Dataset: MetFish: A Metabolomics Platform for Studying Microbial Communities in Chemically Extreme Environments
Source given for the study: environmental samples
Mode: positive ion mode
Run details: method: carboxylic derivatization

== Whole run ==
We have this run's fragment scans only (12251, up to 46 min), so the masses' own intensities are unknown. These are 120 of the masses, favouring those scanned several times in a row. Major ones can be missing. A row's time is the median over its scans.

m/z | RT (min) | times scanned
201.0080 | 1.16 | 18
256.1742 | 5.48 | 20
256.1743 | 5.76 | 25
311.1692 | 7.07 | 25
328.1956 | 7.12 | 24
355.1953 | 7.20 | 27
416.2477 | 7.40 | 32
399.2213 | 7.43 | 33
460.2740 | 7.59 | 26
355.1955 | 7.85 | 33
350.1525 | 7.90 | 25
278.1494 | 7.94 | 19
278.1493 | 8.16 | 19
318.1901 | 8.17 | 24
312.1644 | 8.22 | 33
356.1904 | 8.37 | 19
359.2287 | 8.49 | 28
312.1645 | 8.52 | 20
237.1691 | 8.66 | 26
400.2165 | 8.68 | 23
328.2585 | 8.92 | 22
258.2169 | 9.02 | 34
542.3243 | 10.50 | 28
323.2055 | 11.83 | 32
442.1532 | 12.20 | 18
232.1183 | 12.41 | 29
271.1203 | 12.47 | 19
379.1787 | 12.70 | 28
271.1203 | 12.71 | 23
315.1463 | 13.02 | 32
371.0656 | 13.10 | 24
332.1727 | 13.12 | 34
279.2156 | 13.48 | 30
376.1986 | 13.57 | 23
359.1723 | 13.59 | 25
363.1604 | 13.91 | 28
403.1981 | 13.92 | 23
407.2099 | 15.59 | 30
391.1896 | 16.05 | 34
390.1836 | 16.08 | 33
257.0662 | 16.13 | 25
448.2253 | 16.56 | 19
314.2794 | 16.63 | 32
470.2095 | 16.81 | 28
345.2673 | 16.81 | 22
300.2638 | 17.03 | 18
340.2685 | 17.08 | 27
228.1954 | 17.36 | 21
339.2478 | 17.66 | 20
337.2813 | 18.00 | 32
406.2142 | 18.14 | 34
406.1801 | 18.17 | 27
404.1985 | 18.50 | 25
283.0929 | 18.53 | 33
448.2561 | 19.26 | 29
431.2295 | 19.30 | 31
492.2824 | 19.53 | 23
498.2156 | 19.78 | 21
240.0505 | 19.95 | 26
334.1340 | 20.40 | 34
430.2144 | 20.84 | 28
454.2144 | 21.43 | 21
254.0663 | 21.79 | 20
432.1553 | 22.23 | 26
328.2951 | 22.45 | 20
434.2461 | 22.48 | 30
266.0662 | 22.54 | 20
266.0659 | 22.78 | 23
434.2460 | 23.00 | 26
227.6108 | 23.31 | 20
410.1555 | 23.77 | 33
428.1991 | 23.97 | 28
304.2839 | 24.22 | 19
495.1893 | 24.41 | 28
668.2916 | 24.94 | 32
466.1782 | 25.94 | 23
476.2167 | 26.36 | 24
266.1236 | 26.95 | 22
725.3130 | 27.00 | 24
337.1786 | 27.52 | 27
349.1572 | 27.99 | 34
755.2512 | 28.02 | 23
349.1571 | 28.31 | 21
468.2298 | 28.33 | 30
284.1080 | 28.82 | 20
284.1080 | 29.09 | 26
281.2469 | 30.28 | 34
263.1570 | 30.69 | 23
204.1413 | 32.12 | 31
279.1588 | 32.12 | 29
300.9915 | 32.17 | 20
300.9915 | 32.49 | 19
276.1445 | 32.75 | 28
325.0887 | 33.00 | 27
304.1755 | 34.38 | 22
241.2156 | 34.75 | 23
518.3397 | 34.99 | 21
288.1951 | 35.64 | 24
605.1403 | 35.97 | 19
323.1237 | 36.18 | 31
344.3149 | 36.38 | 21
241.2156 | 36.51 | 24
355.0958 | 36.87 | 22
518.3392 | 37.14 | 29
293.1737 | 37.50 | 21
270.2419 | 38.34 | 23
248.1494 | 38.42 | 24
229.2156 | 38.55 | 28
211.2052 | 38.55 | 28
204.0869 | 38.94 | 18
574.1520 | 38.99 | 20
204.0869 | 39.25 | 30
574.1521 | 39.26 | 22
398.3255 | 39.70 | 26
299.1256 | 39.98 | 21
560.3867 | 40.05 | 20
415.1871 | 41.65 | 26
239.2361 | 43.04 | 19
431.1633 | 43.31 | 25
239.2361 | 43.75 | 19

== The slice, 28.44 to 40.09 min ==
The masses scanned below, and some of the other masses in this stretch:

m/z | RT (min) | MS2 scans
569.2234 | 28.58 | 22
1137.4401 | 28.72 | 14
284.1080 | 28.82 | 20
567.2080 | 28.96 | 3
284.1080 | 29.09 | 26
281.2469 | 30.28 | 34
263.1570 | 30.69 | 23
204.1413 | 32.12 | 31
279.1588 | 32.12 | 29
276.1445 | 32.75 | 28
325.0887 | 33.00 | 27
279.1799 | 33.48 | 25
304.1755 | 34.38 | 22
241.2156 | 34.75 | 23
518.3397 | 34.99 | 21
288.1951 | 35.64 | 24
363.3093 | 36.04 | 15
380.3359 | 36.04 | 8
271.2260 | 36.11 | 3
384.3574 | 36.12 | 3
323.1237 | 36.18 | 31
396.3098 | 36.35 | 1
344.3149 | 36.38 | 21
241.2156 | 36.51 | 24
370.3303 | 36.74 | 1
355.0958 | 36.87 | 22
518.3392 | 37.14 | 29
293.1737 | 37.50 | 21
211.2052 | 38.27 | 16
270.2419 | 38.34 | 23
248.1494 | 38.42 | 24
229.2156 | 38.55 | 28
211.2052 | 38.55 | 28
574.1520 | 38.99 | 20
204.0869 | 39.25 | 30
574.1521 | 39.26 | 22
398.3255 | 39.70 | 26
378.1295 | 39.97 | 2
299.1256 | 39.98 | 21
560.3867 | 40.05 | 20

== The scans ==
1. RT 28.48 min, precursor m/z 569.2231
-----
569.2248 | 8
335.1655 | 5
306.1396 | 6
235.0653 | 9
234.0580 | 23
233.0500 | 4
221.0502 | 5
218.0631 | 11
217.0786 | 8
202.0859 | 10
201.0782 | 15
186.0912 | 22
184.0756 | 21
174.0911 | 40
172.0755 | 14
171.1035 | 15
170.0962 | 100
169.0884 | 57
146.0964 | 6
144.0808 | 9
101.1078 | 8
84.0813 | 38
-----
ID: [M+H]+ of C29H36N4O4S2; best candidate, uncertain: CN(C)c1cccc2c(S(=O)(=O)NCCCCCNS(=O)(=O)c3cccc4c(N(C)C)cccc34)cccc12. Confidence 0.57. Likely class: Naphthalenes.
Possible structures for C29H36N4O4S2 [M+H]+ (probability):
CN(C)c1cccc2c(S(=O)(=O)NCCCCCNS(=O)(=O)c3cccc4c(N(C)C)cccc34)cccc12 (0.57)
CN(C)c1cccc2c(S(=O)(=O)N(CCCCCN)S(=O)(=O)c3cccc4c(N(C)C)cccc34)cccc12 (0.07)
other (0.36)
Peaks:
84.0813 C5H10N+
101.1078 C5H13N2+
144.0808 C10H10N+
146.0964 C10H12N+
169.0884 C12H11N+•
170.0962 C12H12N+
172.0755 C11H10NO+
174.0911 C11H12NO+
186.0912 C12H12NO+
201.0782 C10H9N4O+
202.0859 C12H12NO2+
218.0631 C12H12NOS+
221.0502 C9H9N4OS+
233.0500 C10H9N4OS+
234.0580 C12H12NO2S+
235.0653 C10H11N4OS+
335.1655 C22H23O3+
569.2248 precursor

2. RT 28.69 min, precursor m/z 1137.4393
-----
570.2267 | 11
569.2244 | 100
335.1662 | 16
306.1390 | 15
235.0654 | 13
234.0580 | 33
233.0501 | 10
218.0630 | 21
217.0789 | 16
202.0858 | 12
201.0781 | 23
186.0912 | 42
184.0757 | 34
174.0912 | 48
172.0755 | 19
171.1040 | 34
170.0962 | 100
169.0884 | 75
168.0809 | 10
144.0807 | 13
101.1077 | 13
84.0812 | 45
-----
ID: The ion at 569.2244 would be the monomer if this is a proton-bound dimer. Fragments with one fitting formula: 144.0807 C10H10N+, 101.1077 C5H13N2+, 84.0812 C5H10N+. Commonly read as 84.0812 (lysine or pipecolate immonium), though other structures fit.

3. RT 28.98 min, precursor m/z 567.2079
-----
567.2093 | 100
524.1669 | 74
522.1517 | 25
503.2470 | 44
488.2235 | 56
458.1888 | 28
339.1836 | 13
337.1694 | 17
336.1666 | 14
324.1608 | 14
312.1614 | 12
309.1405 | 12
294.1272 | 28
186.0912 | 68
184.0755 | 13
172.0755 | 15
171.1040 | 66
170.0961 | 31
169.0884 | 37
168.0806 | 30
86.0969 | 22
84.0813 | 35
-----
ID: Mass differences fit C2H7N to 522.1517. Fragments with one fitting formula: 86.0969 C5H12N+, 84.0813 C5H10N+. Commonly read as 84.0813 (lysine or pipecolate immonium), though other structures fit.

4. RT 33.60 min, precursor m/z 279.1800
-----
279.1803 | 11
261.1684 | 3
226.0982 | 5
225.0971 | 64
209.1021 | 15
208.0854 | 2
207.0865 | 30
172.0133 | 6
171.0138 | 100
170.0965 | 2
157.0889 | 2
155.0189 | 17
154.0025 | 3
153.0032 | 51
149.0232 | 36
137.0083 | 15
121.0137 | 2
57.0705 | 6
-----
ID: Fragments with one fitting formula: 57.0705 C4H9+.

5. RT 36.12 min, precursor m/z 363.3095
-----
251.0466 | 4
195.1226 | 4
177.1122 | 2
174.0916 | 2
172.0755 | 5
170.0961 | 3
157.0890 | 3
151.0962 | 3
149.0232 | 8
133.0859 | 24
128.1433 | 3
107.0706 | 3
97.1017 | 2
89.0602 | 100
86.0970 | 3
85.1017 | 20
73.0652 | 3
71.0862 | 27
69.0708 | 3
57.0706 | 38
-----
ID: 3,6,9,12-Tetraoxatetracosan-1-ol, CCCCCCCCCCCCOCCOCCOCCOCCO or a close isomer (C20H42O5, [M+H]+). Confidence 0.93. Likely class: Organooxygen compounds.
Possible structures for C20H42O5 [M+H]+ (probability):
3,6,9,12-Tetraoxatetracosan-1-ol, CCCCCCCCCCCCOCCOCCOCCOCCO (0.44)
other (0.56)
Peaks:
57.0706 C4H9+
71.0862 C5H11+
85.1017 C6H13+

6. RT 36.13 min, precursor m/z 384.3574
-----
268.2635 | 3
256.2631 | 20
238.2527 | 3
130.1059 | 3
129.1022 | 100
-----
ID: The ion is C22H46N3O2+. Confidence 0.99.
Peaks:
129.1022 C6H13N2O+
256.2631 C16H34NO+

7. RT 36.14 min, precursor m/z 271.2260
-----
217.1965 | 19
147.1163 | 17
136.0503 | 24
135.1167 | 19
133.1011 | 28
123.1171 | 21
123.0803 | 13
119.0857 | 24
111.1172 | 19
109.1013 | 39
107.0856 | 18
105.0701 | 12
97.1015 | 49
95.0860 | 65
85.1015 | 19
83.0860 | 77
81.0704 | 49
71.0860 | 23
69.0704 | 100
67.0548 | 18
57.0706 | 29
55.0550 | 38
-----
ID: Best ion formula, uncertain: C16H31O3+. Confidence 0.81.
Peaks:
55.0550 C4H7+
57.0706 C4H9+
67.0548 C5H7+
69.0704 C5H9+
71.0860 C5H11+
81.0704 C6H9+
83.0860 C6H11+
85.1015 C6H13+
95.0860 C7H11+
97.1015 C7H13+
105.0701 C8H9+
107.0856 C8H11+
109.1013 C8H13+
111.1172 C8H15+
119.0857 C9H11+
123.0803 C8H11O+
123.1171 C9H15+
133.1011 C10H13+
135.1167 C10H15+
147.1163 C11H15+
217.1965 C16H25+ loss of 3 H2O

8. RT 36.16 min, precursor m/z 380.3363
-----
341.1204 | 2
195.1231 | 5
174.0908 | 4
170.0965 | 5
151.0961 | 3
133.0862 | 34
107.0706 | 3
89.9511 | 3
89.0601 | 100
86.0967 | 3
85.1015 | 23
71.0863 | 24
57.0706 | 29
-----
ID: Elutes with scan 5, and the two masses fit one molecule, C20H42O5, as [M+H]+ there and [M+NH4]+ here. 3,6,9,12-Tetraoxatetracosan-1-ol, CCCCCCCCCCCCOCCOCCOCCOCCO or a close isomer (C20H42O5, [M+NH4]+). Confidence 0.98. Likely class: Organooxygen compounds.
Possible structures for C20H42O5 [M+NH4]+ (probability):
3,6,9,12-Tetraoxatetracosan-1-ol, CCCCCCCCCCCCOCCOCCOCCOCCO (0.40)
2-[2-[2-[2-(5-methylundecoxy)ethoxy]ethoxy]ethoxy]ethanol, CCCCCCC(C)CCCCOCCOCCOCCOCCO (0.05)
other (0.55)
Peaks:
57.0706 C4H9+
71.0863 C5H11+
85.1015 C6H13+
195.1231 C8H19O5+

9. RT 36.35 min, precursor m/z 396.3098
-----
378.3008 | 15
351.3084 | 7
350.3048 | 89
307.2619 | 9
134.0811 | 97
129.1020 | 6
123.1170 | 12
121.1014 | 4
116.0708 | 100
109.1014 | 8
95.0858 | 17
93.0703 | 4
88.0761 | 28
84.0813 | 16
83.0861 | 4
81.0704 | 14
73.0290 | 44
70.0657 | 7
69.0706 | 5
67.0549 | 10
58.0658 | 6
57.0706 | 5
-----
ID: The ion is C23H42NO4+. Confidence 1.00.
Peaks:
57.0706 C4H9+
58.0658 C3H8N+
67.0549 C5H7+
69.0706 C5H9+
70.0657 C4H8N+
73.0290 C3H5O2+
81.0704 C6H9+
84.0813 C5H10N+
88.0761 C4H10NO+
95.0858 C7H11+
109.1014 C8H13+
116.0708 C5H10NO2+
123.1170 C9H15+
134.0811 C5H12NO3+
378.3008 C23H40NO3+ loss of H2O

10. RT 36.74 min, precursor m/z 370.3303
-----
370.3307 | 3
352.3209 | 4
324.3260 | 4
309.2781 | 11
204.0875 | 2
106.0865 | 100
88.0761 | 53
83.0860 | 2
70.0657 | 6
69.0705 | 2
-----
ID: [M+H]+ of C22H43NO3. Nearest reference: FA 18:1 amide of diethanolamine; the fit is partial. Compound class: N-acyl amide.
Peaks:
70.0657 C4H8N+
88.0761 C4H10NO+
106.0865 C4H12NO2+
352.3209 C22H42NO2+ loss of H2O
370.3307 precursor

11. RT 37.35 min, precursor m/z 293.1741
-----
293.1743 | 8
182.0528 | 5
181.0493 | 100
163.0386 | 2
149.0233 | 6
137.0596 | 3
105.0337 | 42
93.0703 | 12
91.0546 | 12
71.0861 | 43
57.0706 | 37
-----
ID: Tentatively 4-O-(2-ethylhexyl) 1-O-methyl benzene-1,4-dicarboxylate, CCCCC(CC)COC(=O)c1ccc(C(=O)OC)cc1 or a related isomer (C17H24O4, [M+H]+). Confidence 0.51. Likely class: Benzene and substituted derivatives.
Possible structures for C17H24O4 [M+H]+ (probability):
4-O-(2-ethylhexyl) 1-O-methyl benzene-1,4-dicarboxylate, CCCCC(CC)COC(=O)c1ccc(C(=O)OC)cc1 (0.27)
1-O-methyl 4-O-octyl benzene-1,4-dicarboxylate, CCCCCCCCOC(=O)c1ccc(C(=O)OC)cc1 (0.18)
other (0.55)
Peaks:
57.0706 C4H9+
71.0861 C5H11+
91.0546 C7H7+
93.0703 C7H9+
105.0337 C7H5O+
149.0233 C8H5O3+
181.0493 C9H9O4+
293.1743 precursor

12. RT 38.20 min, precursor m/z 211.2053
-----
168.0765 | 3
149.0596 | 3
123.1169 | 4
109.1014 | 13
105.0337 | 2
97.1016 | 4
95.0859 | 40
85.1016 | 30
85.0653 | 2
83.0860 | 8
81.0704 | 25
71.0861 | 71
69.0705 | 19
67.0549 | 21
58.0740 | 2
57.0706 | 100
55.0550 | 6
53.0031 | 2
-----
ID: Tentatively Myristic acid, CCCCCCCCCCCCCC(=O)O or a related isomer (C14H28O2, [M+H-H2O]+). Confidence 0.55. Likely class: Fatty Acyls.
Possible structures for C14H28O2 [M+H-H2O]+ (probability):
Myristic acid, CCCCCCCCCCCCCC(=O)O (0.35)
2-hydroxytetradecan-5-one, CCCCCCCCCC(=O)CCC(C)O (0.08)
1-hydroxytetradecan-4-one, CCCCCCCCCCC(=O)CCCO (0.05)
other (0.52)
Peaks:
55.0550 C4H7+
57.0706 C4H9+
67.0549 C5H7+
69.0705 C5H9+
71.0861 C5H11+
81.0704 C6H9+
83.0860 C6H11+
85.1016 C6H13+
95.0859 C7H11+
109.1014 C8H13+

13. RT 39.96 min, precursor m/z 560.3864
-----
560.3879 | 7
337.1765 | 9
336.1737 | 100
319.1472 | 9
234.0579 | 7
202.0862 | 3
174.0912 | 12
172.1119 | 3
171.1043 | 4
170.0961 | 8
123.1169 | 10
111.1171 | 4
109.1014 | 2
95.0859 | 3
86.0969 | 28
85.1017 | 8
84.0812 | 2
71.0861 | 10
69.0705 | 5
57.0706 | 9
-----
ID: Likely formula C32H53N3O3S ([M+H]+, ion C32H54N3O3S+). Confidence 0.80. Likely class: Naphthalenes.
Peaks:
57.0706 C4H9+
69.0705 C5H9+
71.0861 C5H11+
85.1017 C6H13+
86.0969 C5H12N+
111.1171 C8H15+
123.1169 C9H15+
170.0961 C12H12N+
174.0912 C11H12NO+
234.0579 C12H12NO2S+
319.1472 C17H23N2O2S+
336.1737 C17H26N3O2S+
560.3879 precursor

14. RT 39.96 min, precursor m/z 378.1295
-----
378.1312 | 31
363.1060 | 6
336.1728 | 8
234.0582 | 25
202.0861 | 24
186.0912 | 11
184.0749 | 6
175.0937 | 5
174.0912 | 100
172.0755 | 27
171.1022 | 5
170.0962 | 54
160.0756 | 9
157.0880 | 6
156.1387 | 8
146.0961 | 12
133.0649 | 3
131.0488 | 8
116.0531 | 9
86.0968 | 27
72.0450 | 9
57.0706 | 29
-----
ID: Fragments with one fitting formula: 160.0756 C10H10NO+, 156.1387 C9H18NO+, 86.0968 C5H12N+, 72.0450 C3H6NO+.

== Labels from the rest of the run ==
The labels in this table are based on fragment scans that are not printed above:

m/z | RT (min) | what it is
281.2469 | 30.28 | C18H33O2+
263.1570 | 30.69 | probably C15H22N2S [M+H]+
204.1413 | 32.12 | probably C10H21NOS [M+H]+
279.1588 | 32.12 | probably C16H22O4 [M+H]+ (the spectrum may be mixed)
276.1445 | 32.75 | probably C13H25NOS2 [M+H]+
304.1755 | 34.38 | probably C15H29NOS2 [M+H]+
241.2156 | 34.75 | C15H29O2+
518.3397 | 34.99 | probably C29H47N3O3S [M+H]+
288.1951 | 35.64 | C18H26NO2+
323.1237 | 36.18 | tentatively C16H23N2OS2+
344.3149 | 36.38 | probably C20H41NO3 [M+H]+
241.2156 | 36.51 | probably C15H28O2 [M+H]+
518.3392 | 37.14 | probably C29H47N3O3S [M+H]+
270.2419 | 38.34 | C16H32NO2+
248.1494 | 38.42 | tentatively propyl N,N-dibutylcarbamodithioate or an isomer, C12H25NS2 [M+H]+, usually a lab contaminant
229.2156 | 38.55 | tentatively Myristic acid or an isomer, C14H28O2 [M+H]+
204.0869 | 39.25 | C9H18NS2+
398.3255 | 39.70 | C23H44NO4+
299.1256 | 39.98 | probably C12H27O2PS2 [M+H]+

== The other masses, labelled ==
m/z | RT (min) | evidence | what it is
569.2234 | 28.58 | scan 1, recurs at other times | tentatively CN(C)c1cccc2c(S(=O)(=O)NCCCCCNS(=O)(=O)c3cccc4c(N(C)C)cccc34)cccc12, C29H36N4O4S2 [M+H]+ (perhaps background, or a peak's tail)
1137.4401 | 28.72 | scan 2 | unlabelled
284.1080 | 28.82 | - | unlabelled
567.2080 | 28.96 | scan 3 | unlabelled
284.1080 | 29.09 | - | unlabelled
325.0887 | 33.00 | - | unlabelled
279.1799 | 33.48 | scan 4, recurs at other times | unlabelled (perhaps background, or a peak's tail)
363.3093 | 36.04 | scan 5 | 3,6,9,12-Tetraoxatetracosan-1-ol or an isomer, C20H42O5 [M+H]+, usually a lab contaminant
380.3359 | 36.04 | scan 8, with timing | probably [M+NH4]+ of the molecule that gives 363.3093 (3,6,9,12-Tetraoxatetracosan-1-ol or an isomer), usually a lab contaminant
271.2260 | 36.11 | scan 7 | tentatively C16H31O3+
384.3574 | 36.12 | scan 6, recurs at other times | C22H46N3O2+ (perhaps background, or a peak's tail)
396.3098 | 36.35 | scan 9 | C23H42NO4+
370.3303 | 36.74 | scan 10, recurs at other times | tentatively FA 18:1 amide of diethanolamine or an isomer, C22H43NO3 [M+H]+, usually a lab contaminant (perhaps background, or a peak's tail)
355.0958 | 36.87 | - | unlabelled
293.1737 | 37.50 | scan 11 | tentatively 4-O-(2-ethylhexyl) 1-O-methyl benzene-1,4-dicarboxylate or an isomer, C17H24O4 [M+H]+
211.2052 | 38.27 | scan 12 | tentatively Myristic acid or an isomer, C14H28O2 [M+H-H2O]+
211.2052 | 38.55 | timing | probably [M+H-H2O]+ of the molecule that gives 229.2156 (tentatively Myristic acid or an isomer)
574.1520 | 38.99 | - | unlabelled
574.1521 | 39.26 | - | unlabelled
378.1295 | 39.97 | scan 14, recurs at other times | unlabelled (perhaps background, or a peak's tail)
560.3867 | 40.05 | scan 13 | probably C32H53N3O3S [M+H]+

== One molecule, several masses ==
- At 36.04 min, 2 masses probably come from one molecule, 3,6,9,12-Tetraoxatetracosan-1-ol or an isomer (C20H42O5), usually a lab contaminant: 363.3093 [M+H]+ and 380.3359 [M+NH4]+.
- At 38.55 min, 2 masses probably come from one molecule, tentatively Myristic acid or an isomer (C14H28O2): 229.2156 [M+H]+ and 211.2052 [M+H-H2O]+.